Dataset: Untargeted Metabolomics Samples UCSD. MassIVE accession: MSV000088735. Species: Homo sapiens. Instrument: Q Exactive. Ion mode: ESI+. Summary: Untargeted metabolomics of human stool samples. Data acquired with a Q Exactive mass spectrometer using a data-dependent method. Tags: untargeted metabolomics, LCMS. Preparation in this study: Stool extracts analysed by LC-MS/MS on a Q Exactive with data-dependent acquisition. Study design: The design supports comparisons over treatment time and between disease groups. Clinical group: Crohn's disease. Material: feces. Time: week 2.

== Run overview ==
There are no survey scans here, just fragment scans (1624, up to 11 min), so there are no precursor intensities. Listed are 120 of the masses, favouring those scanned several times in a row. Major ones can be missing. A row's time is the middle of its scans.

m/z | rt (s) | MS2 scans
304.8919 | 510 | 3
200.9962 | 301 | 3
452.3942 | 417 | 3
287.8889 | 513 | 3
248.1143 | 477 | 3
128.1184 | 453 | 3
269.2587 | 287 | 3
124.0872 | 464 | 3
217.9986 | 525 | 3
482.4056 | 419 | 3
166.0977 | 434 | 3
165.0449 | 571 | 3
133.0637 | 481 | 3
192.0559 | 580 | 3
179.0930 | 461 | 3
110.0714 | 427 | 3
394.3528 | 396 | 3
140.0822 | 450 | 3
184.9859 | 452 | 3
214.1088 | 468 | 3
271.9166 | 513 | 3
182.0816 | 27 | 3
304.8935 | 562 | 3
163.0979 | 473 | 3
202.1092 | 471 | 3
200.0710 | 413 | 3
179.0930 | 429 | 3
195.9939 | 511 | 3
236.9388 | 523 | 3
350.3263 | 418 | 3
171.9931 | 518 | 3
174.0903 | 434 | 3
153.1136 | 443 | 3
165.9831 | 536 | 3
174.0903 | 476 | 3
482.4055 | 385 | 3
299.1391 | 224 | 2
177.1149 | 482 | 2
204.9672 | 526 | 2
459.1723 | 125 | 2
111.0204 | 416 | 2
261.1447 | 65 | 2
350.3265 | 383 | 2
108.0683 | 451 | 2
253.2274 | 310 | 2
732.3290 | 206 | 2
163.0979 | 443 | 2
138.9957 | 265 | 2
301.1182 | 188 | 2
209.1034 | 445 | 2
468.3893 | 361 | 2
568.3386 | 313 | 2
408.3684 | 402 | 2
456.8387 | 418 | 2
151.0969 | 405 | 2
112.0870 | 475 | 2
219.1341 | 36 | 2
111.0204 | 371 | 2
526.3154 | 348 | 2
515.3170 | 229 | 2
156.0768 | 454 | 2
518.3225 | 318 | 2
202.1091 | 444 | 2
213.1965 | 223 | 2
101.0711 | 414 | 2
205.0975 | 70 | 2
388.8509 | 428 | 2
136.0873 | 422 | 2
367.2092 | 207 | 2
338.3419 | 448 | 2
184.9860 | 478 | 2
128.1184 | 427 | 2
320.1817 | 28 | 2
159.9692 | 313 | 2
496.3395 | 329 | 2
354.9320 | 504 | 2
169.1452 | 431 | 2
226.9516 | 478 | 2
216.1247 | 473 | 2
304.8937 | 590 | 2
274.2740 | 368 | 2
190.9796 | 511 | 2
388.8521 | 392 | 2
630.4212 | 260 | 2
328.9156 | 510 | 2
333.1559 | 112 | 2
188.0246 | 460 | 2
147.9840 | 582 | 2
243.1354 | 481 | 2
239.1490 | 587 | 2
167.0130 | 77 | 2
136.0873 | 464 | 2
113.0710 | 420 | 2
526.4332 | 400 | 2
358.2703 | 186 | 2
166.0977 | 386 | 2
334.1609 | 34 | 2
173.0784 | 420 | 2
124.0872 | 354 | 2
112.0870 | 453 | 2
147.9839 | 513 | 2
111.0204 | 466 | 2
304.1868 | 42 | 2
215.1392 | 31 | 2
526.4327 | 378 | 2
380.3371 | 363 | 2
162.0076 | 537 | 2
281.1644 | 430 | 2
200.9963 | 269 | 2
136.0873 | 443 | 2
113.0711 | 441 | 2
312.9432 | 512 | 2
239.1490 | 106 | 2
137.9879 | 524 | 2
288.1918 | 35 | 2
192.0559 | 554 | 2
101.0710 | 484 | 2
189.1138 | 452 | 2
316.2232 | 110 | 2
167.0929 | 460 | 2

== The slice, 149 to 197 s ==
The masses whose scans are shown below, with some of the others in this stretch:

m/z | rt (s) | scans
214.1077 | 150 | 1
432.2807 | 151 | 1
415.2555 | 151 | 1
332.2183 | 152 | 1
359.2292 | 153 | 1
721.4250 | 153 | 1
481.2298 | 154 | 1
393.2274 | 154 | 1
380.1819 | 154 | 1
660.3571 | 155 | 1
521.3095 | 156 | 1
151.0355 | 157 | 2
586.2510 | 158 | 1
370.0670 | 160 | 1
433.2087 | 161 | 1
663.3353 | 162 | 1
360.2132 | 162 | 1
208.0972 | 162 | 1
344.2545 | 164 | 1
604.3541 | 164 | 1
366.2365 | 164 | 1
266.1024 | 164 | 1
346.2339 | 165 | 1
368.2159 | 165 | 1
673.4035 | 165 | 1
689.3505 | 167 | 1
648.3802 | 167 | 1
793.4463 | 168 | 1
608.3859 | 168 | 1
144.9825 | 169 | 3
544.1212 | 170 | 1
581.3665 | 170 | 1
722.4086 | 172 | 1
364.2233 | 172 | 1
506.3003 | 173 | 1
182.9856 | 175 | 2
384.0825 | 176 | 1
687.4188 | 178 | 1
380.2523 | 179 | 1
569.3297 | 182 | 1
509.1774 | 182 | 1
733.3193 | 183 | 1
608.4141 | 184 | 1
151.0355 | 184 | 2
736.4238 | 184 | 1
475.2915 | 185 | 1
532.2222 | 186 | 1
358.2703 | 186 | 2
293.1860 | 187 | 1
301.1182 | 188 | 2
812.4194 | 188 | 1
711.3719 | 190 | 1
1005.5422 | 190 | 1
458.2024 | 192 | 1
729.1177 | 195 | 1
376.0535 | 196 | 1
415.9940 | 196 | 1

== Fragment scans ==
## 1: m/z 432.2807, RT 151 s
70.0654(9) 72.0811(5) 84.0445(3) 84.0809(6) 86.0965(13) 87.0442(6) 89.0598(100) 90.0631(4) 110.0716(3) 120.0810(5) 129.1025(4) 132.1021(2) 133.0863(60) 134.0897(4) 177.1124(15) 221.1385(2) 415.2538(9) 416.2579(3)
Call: Likely Nonaethylene glycol, OCCOCCOCCOCCOCCOCCOCCOCCOCCO (C18H38O10, [M+NH4]+). Likely class: Organooxygen compounds.
Candidates for C18H38O10 [M+NH4]+, with the chance of each:
- Nonaethylene glycol, OCCOCCOCCOCCOCCOCCOCCOCCOCCO: 0.83
- not listed: 0.17
Peak assignments:
- 415.2538 = C18H39O10+
- 177.1124 = C8H17O4+ (piece *CCOCCOCCOCCO)
- 133.0863 = C6H13O3+ (piece *CCOCCOCCO)
- 89.0598 = C4H9O2+ (piece *CCOCCO)
- 87.0442 = C4H7O2+

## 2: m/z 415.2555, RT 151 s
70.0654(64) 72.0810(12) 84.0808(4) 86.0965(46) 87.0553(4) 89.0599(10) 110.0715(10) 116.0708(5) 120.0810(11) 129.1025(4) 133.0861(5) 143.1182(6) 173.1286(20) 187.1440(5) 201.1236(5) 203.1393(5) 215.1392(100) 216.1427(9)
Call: Elutes with scan 1, and the two masses fit one molecule, C18H38O10, as [M+NH4]+ there and [M+H]+ here. Without that clue: C19H35N4O6+; most likely C19H34N4O6 as [M+H]+. No structure assigned. Likely class: Polypeptides.
Candidates for C19H34N4O6 [M+H]+, with the chance of each:
- CCC(C)C(NC(=O)C(N)CO)C(=O)N1CCCC1C(=O)NC(C(=O)O)C(C)C (in silico): 0.08
- CC(C)CC(NC(=O)C(N)CO)C(=O)N1CCCC1C(=O)NC(C(=O)O)C(C)C (in silico): 0.04
- not listed: 0.88
Peak assignments:
- 215.1392 = C10H19N2O3+
- 203.1393 = C9H19N2O3+
- 201.1236 = C9H17N2O3+
- 187.1440 = C9H19N2O2+
- 173.1286 = C8H17N2O2+
- 143.1182 = C7H15N2O+
- 133.0861 = C6H13O3+
- 129.1025 = C6H13N2O+
- 120.0810 = C8H10N+
- 116.0708 = C5H10NO2+
- 110.0715 = C5H8N3+
- 89.0599 = C4H9O2+
- 87.0553 = C3H7N2O+
- 86.0965 = C5H12N+
- 72.0810 = C4H10N+
- 70.0654 = C4H8N+

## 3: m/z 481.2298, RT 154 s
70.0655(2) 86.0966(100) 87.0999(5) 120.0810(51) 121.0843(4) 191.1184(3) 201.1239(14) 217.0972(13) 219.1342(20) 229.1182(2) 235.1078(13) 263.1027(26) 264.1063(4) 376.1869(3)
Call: C22H33N4O8+; most likely C22H32N4O8 as [M+H]+. No structure assigned. Likely class: Polypeptides.
Candidates for C22H32N4O8 [M+H]+, with the chance of each:
- CC(C)CC(NC(=O)C(CC(=O)O)NC(=O)C(N)Cc1ccccc1)C(=O)NC(CO)C(=O)O (in silico): 0.10
- not listed: 0.90
Peak assignments:
- 263.1027 = C13H15N2O4+
- 235.1078 = C12H15N2O3+
- 219.1342 = C9H19N2O4+
- 217.0972 = C12H13N2O2+
- 201.1239 = C9H17N2O3+
- 120.0810 = C8H10N+
- 86.0966 = C5H12N+

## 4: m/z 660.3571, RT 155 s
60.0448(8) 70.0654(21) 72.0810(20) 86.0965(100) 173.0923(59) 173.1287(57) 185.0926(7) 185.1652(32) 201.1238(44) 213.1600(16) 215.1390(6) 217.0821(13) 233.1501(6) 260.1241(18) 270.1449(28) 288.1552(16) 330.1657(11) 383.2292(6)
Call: C28H50N7O11+; most likely C28H49N7O11 as [M+H]+. No structure assigned. Likely class: Polypeptides.
Candidates for C28H49N7O11 [M+H]+, with the chance of each:
- CC(C)CC(NC(=O)C(N)CO)C(=O)NC(CO)C(=O)NC(CC(C)C)C(=O)NC(CO)C(=O)N1CCCC1C(=O)NCC(=O)O: 0.47
- not listed: 0.53
Peak assignments:
- 330.1657 = C14H24N3O6+
- 288.1552 = C12H22N3O5+
- 270.1449 = C12H20N3O4+
- 260.1241 = C10H18N3O5+
- 233.1501 = C10H21N2O4+
- 217.0821 = C8H13N2O5+
- 215.1390 = C10H19N2O3+
- 213.1600 = C11H21N2O2+
- 201.1238 = C9H17N2O3+
- 185.1652 = C10H21N2O+
- 185.0926 = C8H13N2O3+
- 173.1287 = C8H17N2O2+
- 173.0923 = C7H13N2O3+
- 86.0965 = C5H12N+
- 72.0810 = C4H10N+
- 70.0654 = C4H8N+
- 60.0448 = C2H6NO+

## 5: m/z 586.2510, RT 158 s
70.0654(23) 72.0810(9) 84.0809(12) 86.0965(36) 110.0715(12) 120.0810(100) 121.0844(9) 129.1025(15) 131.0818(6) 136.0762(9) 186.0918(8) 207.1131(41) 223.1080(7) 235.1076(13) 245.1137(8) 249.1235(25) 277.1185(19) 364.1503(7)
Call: Best ion formula, uncertain: C28H36N5O9+.
Peak assignments:
- 364.1503 = C17H22N3O6+
- 277.1185 = C14H17N2O4+
- 249.1235 = C13H17N2O3+
- 245.1137 = C10H17N2O5+
- 235.1076 = C12H15N2O3+
- 223.1080 = C11H15N2O3+
- 207.1131 = C11H15N2O2+
- 186.0918 = C12H12NO+
- 136.0762 = C8H10NO+
- 131.0818 = C5H11N2O2+
- 129.1025 = C6H13N2O+
- 120.0810 = C8H10N+
- 110.0715 = C5H8N3+
- 86.0965 = C5H12N+
- 84.0809 = C5H10N+
- 72.0810 = C4H10N+
- 70.0654 = C4H8N+

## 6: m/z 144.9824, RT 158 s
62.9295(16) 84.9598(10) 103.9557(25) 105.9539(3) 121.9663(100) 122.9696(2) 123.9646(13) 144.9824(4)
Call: Reads as inorganic or metal-containing ion.

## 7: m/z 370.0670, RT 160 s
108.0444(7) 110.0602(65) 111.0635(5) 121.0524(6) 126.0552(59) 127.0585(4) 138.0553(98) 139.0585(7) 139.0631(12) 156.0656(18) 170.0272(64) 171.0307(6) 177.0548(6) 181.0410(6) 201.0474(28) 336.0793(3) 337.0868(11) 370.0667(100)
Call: C15H14F2N3O4S+; most likely C15H13F2N3O4S as [M+H]+. No structure assigned. Likely class: Benzimidazoles.
Peak assignments:
- 370.0667 = C15H14F2N3O4S+ precursor
- 337.0868 = C15H13F2N3O4+•
- 181.0410 = C8H6FN2O2+
- 170.0272 = C7H8NO2S+
- 126.0552 = C6H8NO2+
- 110.0602 = C6H8NO+
- 108.0444 = C6H6NO+

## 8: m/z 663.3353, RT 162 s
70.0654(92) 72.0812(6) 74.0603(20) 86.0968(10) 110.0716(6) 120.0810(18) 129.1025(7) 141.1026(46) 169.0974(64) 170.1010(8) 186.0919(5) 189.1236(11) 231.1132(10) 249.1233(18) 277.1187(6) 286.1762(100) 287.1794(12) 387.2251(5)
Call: C31H47N6O10+; most likely C31H46N6O10 as [M+H]+. No structure assigned. Likely class: Polypeptides.
Candidates for C31H46N6O10 [M+H]+, with the chance of each:
- CC(NC(=O)C1CCCN1C(=O)C(NC(=O)C(Cc1ccccc1)NC(=O)C(N)CCC(=O)O)C(C)O)C(=O)NC(C(=O)O)C(C)C (in silico): 0.18
- not listed: 0.82
Peak assignments:
- 387.2251 = C17H31N4O6+
- 286.1762 = C13H24N3O4+
- 277.1187 = C14H17N2O4+
- 249.1233 = C13H17N2O3+
- 231.1132 = C13H15N2O2+
- 189.1236 = C8H17N2O3+
- 186.0919 = C12H12NO+
- 169.0974 = C8H13N2O2+
- 141.1026 = C7H13N2O+
- 129.1025 = C6H13N2O+
- 120.0810 = C8H10N+
- 110.0716 = C5H8N3+
- 86.0968 = C5H12N+
- 74.0603 = C3H8NO+
- 72.0812 = C4H10N+
- 70.0654 = C4H8N+

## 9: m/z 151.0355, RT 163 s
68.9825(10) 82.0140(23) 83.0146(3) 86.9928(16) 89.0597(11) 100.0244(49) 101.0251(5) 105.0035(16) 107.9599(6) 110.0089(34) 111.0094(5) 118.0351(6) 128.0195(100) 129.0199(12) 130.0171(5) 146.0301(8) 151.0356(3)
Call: Reads as magnesium adduct ion (MgC5H7N2O2+).

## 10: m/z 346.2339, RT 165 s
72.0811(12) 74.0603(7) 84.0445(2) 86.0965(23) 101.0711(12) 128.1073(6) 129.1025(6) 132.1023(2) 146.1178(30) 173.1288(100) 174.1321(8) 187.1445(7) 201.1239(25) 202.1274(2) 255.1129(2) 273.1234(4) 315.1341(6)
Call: C16H32N3O5+; most likely C16H31N3O5 as [M+H]+. No structure assigned. Likely class: Polypeptides.
Peak assignments:
- 201.1239 = C9H17N2O3+
- 187.1445 = C9H19N2O2+
- 173.1288 = C8H17N2O2+
- 146.1178 = C7H16NO2+
- 129.1025 = C6H13N2O+
- 128.1073 = C7H14NO+
- 101.0711 = C4H9N2O+
- 86.0965 = C5H12N+
- 74.0603 = C3H8NO+
- 72.0811 = C4H10N+

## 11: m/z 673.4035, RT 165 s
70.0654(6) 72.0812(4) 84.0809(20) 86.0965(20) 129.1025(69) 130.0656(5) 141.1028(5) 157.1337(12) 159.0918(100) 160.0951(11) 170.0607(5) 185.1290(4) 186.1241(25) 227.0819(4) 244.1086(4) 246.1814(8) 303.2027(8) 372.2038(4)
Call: C33H53N8O7+; most likely C33H52N8O7 as [M+H]+. No structure assigned. Likely class: Polypeptides.
Peak assignments:
- 303.2027 = C13H27N4O4+
- 246.1814 = C11H24N3O3+
- 244.1086 = C13H14N3O2+
- 227.0819 = C13H11N2O2+
- 186.1241 = C8H16N3O2+
- 170.0607 = C11H8NO+
- 159.0918 = C10H11N2+
- 157.1337 = C8H17N2O+
- 141.1028 = C7H13N2O+
- 130.0656 = C9H8N+
- 129.1025 = C6H13N2O+
- 86.0965 = C5H12N+
- 84.0809 = C5H10N+
- 70.0654 = C4H8N+

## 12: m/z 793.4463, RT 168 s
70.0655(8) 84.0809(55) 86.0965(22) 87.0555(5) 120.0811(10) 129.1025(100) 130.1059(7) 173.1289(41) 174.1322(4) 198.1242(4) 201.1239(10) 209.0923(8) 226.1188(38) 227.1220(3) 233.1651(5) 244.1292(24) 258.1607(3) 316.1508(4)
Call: Ion formula C37H61N8O11+; adduct and structure open.
Peak assignments:
- 316.1508 = C13H22N3O6+
- 244.1292 = C10H18N3O4+
- 233.1651 = C14H21N2O+
- 226.1188 = C10H16N3O3+
- 209.0923 = C10H13N2O3+
- 201.1239 = C9H17N2O3+
- 173.1289 = C8H17N2O2+
- 129.1025 = C6H13N2O+
- 120.0811 = C8H10N+
- 87.0555 = C3H7N2O+
- 86.0965 = C5H12N+
- 84.0809 = C5H10N+
- 70.0655 = C4H8N+

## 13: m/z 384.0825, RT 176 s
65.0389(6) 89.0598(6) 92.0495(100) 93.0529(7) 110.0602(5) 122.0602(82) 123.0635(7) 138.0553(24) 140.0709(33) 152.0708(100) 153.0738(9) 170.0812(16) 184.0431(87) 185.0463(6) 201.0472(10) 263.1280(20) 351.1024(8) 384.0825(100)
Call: C16H16F2N3O4S+; most likely C16H15F2N3O4S as [M+H]+. No structure assigned. Likely class: Benzimidazoles.
Candidates for C16H15F2N3O4S [M+H]+, with the chance of each:
- COc1ccnc(CSn2cnc3c2CCC2=C3OC(F)(F)O2)c1OC: 0.16
- COc1ccnc(CSc2nc3cc(OC(F)F)c(O)cc3[nH]2)c1OC (in silico): 0.09
- Pantoprazole, COc1ccnc(CS(=O)c2nc3cc(OC(F)F)ccc3[nH]2)c1OC: 0.04
- not listed: 0.71
Peak assignments:
- 384.0825 = C16H16F2N3O4S+ precursor
- 201.0472 = C8H7F2N2O2+
- 152.0708 = C8H10NO2+
- 140.0709 = C7H10NO2+
- 122.0602 = C7H8NO+
- 110.0602 = C6H8NO+
- 92.0495 = C6H6N+

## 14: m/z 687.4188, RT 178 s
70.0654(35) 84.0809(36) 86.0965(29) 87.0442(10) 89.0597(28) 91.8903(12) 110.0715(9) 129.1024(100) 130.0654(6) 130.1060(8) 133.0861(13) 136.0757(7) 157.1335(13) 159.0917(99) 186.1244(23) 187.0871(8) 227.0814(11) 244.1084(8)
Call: C34H55N8O7+; most likely C34H54N8O7 as [M+H]+. No structure assigned. Likely class: Polypeptides.
Peak assignments:
- 244.1084 = C13H14N3O2+
- 227.0814 = C13H11N2O2+
- 187.0871 = C11H11N2O+
- 186.1244 = C8H16N3O2+
- 159.0917 = C10H11N2+
- 157.1335 = C8H17N2O+
- 136.0757 = C8H10NO+
- 130.0654 = C9H8N+
- 129.1024 = C6H13N2O+
- 110.0715 = C5H8N3+
- 87.0442 = C4H7O2+
- 86.0965 = C5H12N+
- 84.0809 = C5H10N+
- 70.0654 = C4H8N+

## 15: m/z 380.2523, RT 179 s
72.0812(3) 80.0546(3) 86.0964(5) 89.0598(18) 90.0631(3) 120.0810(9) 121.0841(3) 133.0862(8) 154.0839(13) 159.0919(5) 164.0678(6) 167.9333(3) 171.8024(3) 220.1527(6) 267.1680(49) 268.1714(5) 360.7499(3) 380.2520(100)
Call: C18H35N3NaO4+; most likely C18H35N3O4 as [M+Na]+. No structure assigned.
Candidates for C18H35N3O4 [M+Na]+, with the chance of each:
- Leu-Ile-Ile, CCC(C)C(NC(=O)C(NC(=O)C(N)CC(C)C)C(C)CC)C(=O)O: 0.04
- Leu-Leu-Ile, CCC(C)C(NC(=O)C(CC(C)C)NC(=O)C(N)CC(C)C)C(=O)O: 0.04
- Leu-leu-leu, CC(C)CC(N)C(=O)NC(CC(C)C)C(=O)NC(CC(C)C)C(=O)O: 0.04
- Ile-Leu-Ile, CCC(C)C(N)C(=O)NC(CC(C)C)C(=O)NC(C(=O)O)C(C)CC: 0.03
- not listed: 0.85
Peak assignments:
- 380.2520 = C18H35N3NaO4+ precursor
- 267.1680 = C12H24N2NaO3+
- 164.0678 = C7H11NNaO2+
- 159.0919 = C10H11N2+
- 154.0839 = C6H13NNaO2+
- 120.0810 = C8H10N+
- 86.0964 = C5H12N+
- 72.0812 = C4H10N+

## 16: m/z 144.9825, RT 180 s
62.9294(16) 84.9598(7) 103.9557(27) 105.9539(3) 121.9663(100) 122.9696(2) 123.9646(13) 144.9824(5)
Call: Reads as inorganic or metal-containing ion.

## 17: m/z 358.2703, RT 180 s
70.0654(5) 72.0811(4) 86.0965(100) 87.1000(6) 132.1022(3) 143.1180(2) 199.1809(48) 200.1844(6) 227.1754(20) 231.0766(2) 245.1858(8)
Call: C18H36N3O4+; most likely C18H35N3O4 as [M+H]+. No structure assigned.
Candidates for C18H35N3O4 [M+H]+, with the chance of each:
- Leu-leu-leu, CC(C)CC(N)C(=O)NC(CC(C)C)C(=O)NC(CC(C)C)C(=O)O: 0.15
- Ile-Ile-Ile, CCC(C)C(N)C(=O)NC(C(=O)NC(C(=O)O)C(C)CC)C(C)CC: 0.04
- not listed: 0.81
Peak assignments:
- 245.1858 = C12H25N2O3+
- 227.1754 = C12H23N2O2+
- 199.1809 = C11H23N2O+
- 86.0965 = C5H12N+
- 70.0654 = C4H8N+

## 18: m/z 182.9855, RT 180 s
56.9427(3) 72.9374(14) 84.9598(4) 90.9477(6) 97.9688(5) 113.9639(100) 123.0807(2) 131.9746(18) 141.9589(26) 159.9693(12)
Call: Reads as inorganic or metal-containing ion.

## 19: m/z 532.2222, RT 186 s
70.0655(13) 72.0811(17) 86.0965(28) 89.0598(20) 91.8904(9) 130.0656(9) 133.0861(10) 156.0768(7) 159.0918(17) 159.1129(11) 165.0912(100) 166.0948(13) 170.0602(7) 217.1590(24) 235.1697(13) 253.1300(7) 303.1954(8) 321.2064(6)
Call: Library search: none. No confident formula. By mass alone: 165.0912 C10H13O2+, 159.1129 C7H15N2O2+, 159.0918 C10H11N2+, 156.0768 C6H10N3O2+, 133.0861 C6H13O3+, 130.0656 C9H8N+, 89.0598 C4H9O2+, 86.0965 C5H12N+, 72.0811 C4H10N+, 70.0655 C4H8N+. Commonly read as 159.0918 (tryptophan immonium), 89.0598 (polyethylene glycol unit), 86.0965 (leucine or isoleucine immonium), though other structures fit.

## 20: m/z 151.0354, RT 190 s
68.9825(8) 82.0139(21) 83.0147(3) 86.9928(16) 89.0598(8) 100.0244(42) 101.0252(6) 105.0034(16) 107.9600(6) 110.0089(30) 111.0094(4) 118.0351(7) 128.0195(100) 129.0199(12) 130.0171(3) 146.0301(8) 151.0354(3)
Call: Reads as magnesium adduct ion (MgC5H7N2O2+).

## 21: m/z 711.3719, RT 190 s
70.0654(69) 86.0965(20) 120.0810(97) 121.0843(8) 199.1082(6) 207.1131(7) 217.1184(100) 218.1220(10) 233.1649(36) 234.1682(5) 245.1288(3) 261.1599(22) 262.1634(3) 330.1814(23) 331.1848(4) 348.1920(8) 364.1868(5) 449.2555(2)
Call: Ion formula C36H51N6O9+; adduct and structure open. Likely class: Polypeptides.
Peak assignments:
- 364.1868 = C18H26N3O5+
- 348.1920 = C18H26N3O4+
- 330.1814 = C18H24N3O3+
- 261.1599 = C15H21N2O2+
- 233.1649 = C14H21N2O+
- 217.1184 = C9H17N2O4+
- 207.1131 = C11H15N2O2+
- 199.1082 = C9H15N2O3+
- 120.0810 = C8H10N+
- 86.0965 = C5H12N+
- 70.0654 = C4H8N+

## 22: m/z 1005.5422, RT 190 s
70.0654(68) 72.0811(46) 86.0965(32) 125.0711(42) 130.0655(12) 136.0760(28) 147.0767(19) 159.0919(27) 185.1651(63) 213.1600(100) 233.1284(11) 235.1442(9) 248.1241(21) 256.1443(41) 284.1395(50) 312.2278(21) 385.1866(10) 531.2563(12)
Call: C50H73N10O12+; most likely C50H72N10O12 as [M+H]+. No structure assigned. Likely class: Polypeptides.
Candidates for C50H72N10O12 [M+H]+, with the chance of each:
- CC(C)CC(N)C(=O)NC(C(=O)NC(C(=O)NC(Cc1ccc(O)cc1)C(=O)N1CCCC1C(=O)NC(Cc1c[nH]c2ccccc12)C(=O)NC(C(=O)NC(CCC(N)=O)C(=O)O)C(C)O)C(C)C)C(C)C (in silico): 0.13
- not listed: 0.87
Peak assignments:
- 312.2278 = C16H30N3O3+
- 284.1395 = C16H18N3O2+
- 256.1443 = C15H18N3O+
- 248.1241 = C9H18N3O5+
- 235.1442 = C13H19N2O2+
- 233.1284 = C13H17N2O2+
- 213.1600 = C11H21N2O2+
- 185.1651 = C10H21N2O+
- 159.0919 = C10H11N2+
- 147.0767 = C5H11N2O3+
- 136.0760 = C8H10NO+
- 130.0655 = C9H8N+
- 125.0711 = C6H9N2O+
- 86.0965 = C5H12N+
- 72.0811 = C4H10N+
- 70.0654 = C4H8N+

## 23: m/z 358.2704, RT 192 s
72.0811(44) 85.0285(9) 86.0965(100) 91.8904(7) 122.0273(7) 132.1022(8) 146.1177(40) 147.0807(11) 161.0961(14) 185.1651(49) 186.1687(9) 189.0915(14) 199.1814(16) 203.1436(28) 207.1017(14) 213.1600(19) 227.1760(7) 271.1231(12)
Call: C18H36N3O4+; most likely C18H35N3O4 as [M+H]+. No structure assigned. Likely class: Polypeptides.
Peak assignments:
- 227.1760 = C12H23N2O2+
- 213.1600 = C11H21N2O2+
- 199.1814 = C11H23N2O+
- 189.0915 = C12H13O2+
- 185.1651 = C10H21N2O+
- 161.0961 = C11H13O+
- 147.0807 = C10H11O+
- 146.1177 = C7H16NO2+
- 132.1022 = C6H14NO2+
- 86.0965 = C5H12N+
- 85.0285 = C4H5O2+
- 72.0811 = C4H10N+

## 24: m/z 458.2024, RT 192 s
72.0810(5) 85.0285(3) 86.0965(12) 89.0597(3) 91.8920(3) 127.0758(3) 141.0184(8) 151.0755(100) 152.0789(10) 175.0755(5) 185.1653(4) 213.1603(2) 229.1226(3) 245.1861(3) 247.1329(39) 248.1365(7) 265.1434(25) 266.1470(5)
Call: C21H32NO10+; most likely C21H28O10 as [M+NH4]+. No structure assigned. Likely class: Organooxygen compounds.
Candidates for C21H28O10 [M+NH4]+, with the chance of each:
- gamma-CEHC glucuronide, Cc1c(OC2OC(C(=O)O)C(O)C(O)C2O)cc2c(c1C)OC(C)(CCC(=O)O)CC2: 0.45
- not listed: 0.55
Peak assignments:
- 265.1434 = C15H21O4+
- 247.1329 = C15H19O3+
- 175.0755 = C11H11O2+
- 151.0755 = C9H11O2+
- 141.0184 = C6H5O4+

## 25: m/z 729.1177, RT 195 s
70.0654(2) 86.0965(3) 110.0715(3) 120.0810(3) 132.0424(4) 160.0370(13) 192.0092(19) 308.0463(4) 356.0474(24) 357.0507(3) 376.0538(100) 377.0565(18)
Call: [2M+Na]+ of C15H13F2N3O3S; probably 4'-O-Demethyl pantoprazole sulfide, COc1c(CSc2nc3ccc(OC(F)F)cc3[nH]2)[nH]ccc1=O or a near isomer. Another ion of the same compound would help confirm this.

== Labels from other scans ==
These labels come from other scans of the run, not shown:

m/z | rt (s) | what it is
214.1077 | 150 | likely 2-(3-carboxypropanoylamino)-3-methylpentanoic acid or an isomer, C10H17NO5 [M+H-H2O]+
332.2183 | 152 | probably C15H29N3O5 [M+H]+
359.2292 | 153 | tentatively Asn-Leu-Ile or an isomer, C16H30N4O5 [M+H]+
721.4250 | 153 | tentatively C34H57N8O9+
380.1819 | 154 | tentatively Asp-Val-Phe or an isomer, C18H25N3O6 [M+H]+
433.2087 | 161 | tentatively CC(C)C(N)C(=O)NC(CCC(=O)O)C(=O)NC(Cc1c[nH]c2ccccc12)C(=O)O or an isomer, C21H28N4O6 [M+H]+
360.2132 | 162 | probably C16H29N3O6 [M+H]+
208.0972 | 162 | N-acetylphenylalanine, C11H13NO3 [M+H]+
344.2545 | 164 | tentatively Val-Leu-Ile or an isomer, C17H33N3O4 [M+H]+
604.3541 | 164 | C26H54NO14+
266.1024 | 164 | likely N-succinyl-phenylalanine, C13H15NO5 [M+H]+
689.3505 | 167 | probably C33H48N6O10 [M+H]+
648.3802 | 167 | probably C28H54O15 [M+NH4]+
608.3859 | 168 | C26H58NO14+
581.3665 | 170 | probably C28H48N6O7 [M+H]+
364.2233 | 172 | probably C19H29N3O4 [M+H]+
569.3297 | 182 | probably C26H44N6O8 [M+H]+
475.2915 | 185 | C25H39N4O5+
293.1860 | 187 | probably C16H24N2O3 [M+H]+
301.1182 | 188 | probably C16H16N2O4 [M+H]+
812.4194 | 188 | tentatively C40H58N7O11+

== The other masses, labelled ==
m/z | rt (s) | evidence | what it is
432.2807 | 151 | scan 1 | likely Nonaethylene glycol, C18H38O10 [M+NH4]+, usually a lab contaminant
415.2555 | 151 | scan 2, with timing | probably C19H34N4O6 [M+H]+, though it may just be [M+H]+ of the molecule that gives 432.2807 (likely Nonaethylene glycol), usually a lab contaminant
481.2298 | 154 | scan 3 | probably C22H32N4O8 [M+H]+
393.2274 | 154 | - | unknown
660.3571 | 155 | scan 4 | probably C28H49N7O11 [M+H]+
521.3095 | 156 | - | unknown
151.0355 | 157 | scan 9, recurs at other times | probably a magnesium adduct ion (perhaps background, or a peak's tail)
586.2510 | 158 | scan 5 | tentatively C28H36N5O9+
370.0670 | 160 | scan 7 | probably C15H13F2N3O4S [M+H]+
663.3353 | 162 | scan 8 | probably C31H46N6O10 [M+H]+
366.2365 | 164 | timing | probably [M+Na]+ of the molecule that gives 344.2545 (tentatively Val-Leu-Ile or an isomer)
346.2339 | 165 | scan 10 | probably C16H31N3O5 [M+H]+
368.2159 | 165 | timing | probably [M+Na]+ of the molecule that gives 346.2339 (C16H31N3O5)
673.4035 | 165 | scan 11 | probably C33H52N8O7 [M+H]+
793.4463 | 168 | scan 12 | C37H61N8O11+
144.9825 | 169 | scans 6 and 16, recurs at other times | probably an inorganic or metal-containing ion (perhaps background, or a peak's tail)
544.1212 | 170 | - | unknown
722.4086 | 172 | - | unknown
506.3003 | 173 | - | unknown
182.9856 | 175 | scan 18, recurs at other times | probably an inorganic or metal-containing ion (perhaps background, or a peak's tail)
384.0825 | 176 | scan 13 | probably C16H15F2N3O4S [M+H]+
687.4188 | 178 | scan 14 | probably C34H54N8O7 [M+H]+
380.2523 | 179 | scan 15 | probably C18H35N3O4 [M+Na]+
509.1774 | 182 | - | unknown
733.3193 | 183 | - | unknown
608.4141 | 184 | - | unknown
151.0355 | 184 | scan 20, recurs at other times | probably a magnesium adduct ion (perhaps background, or a peak's tail)
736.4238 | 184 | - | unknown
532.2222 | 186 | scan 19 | unknown
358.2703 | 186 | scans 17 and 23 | probably C18H35N3O4 [M+H]+
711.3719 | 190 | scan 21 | C36H51N6O9+
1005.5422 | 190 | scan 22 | probably C50H72N10O12 [M+H]+
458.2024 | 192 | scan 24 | probably C21H28O10 [M+NH4]+
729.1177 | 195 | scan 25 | likely 4'-O-Demethyl pantoprazole sulfide or an isomer, C15H13F2N3O3S [2M+Na]+
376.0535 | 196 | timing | probably [M+Na]+ of the molecule that gives 729.1177 (likely 4'-O-Demethyl pantoprazole sulfide or an isomer)
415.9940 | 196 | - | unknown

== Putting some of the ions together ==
- At 164 s, 2 masses probably come from one molecule, tentatively Val-Leu-Ile or an isomer (C17H33N3O4): 344.2545 [M+H]+ and 366.2365 [M+Na]+.
- At 165 s, 2 masses probably come from one molecule, C16H31N3O5: 346.2339 [M+H]+ and 368.2159 [M+Na]+.
- At 195 s, 2 masses probably come from one molecule, likely 4'-O-Demethyl pantoprazole sulfide or an isomer (C15H13F2N3O3S): 729.1177 [2M+Na]+ and 376.0535 [M+Na]+.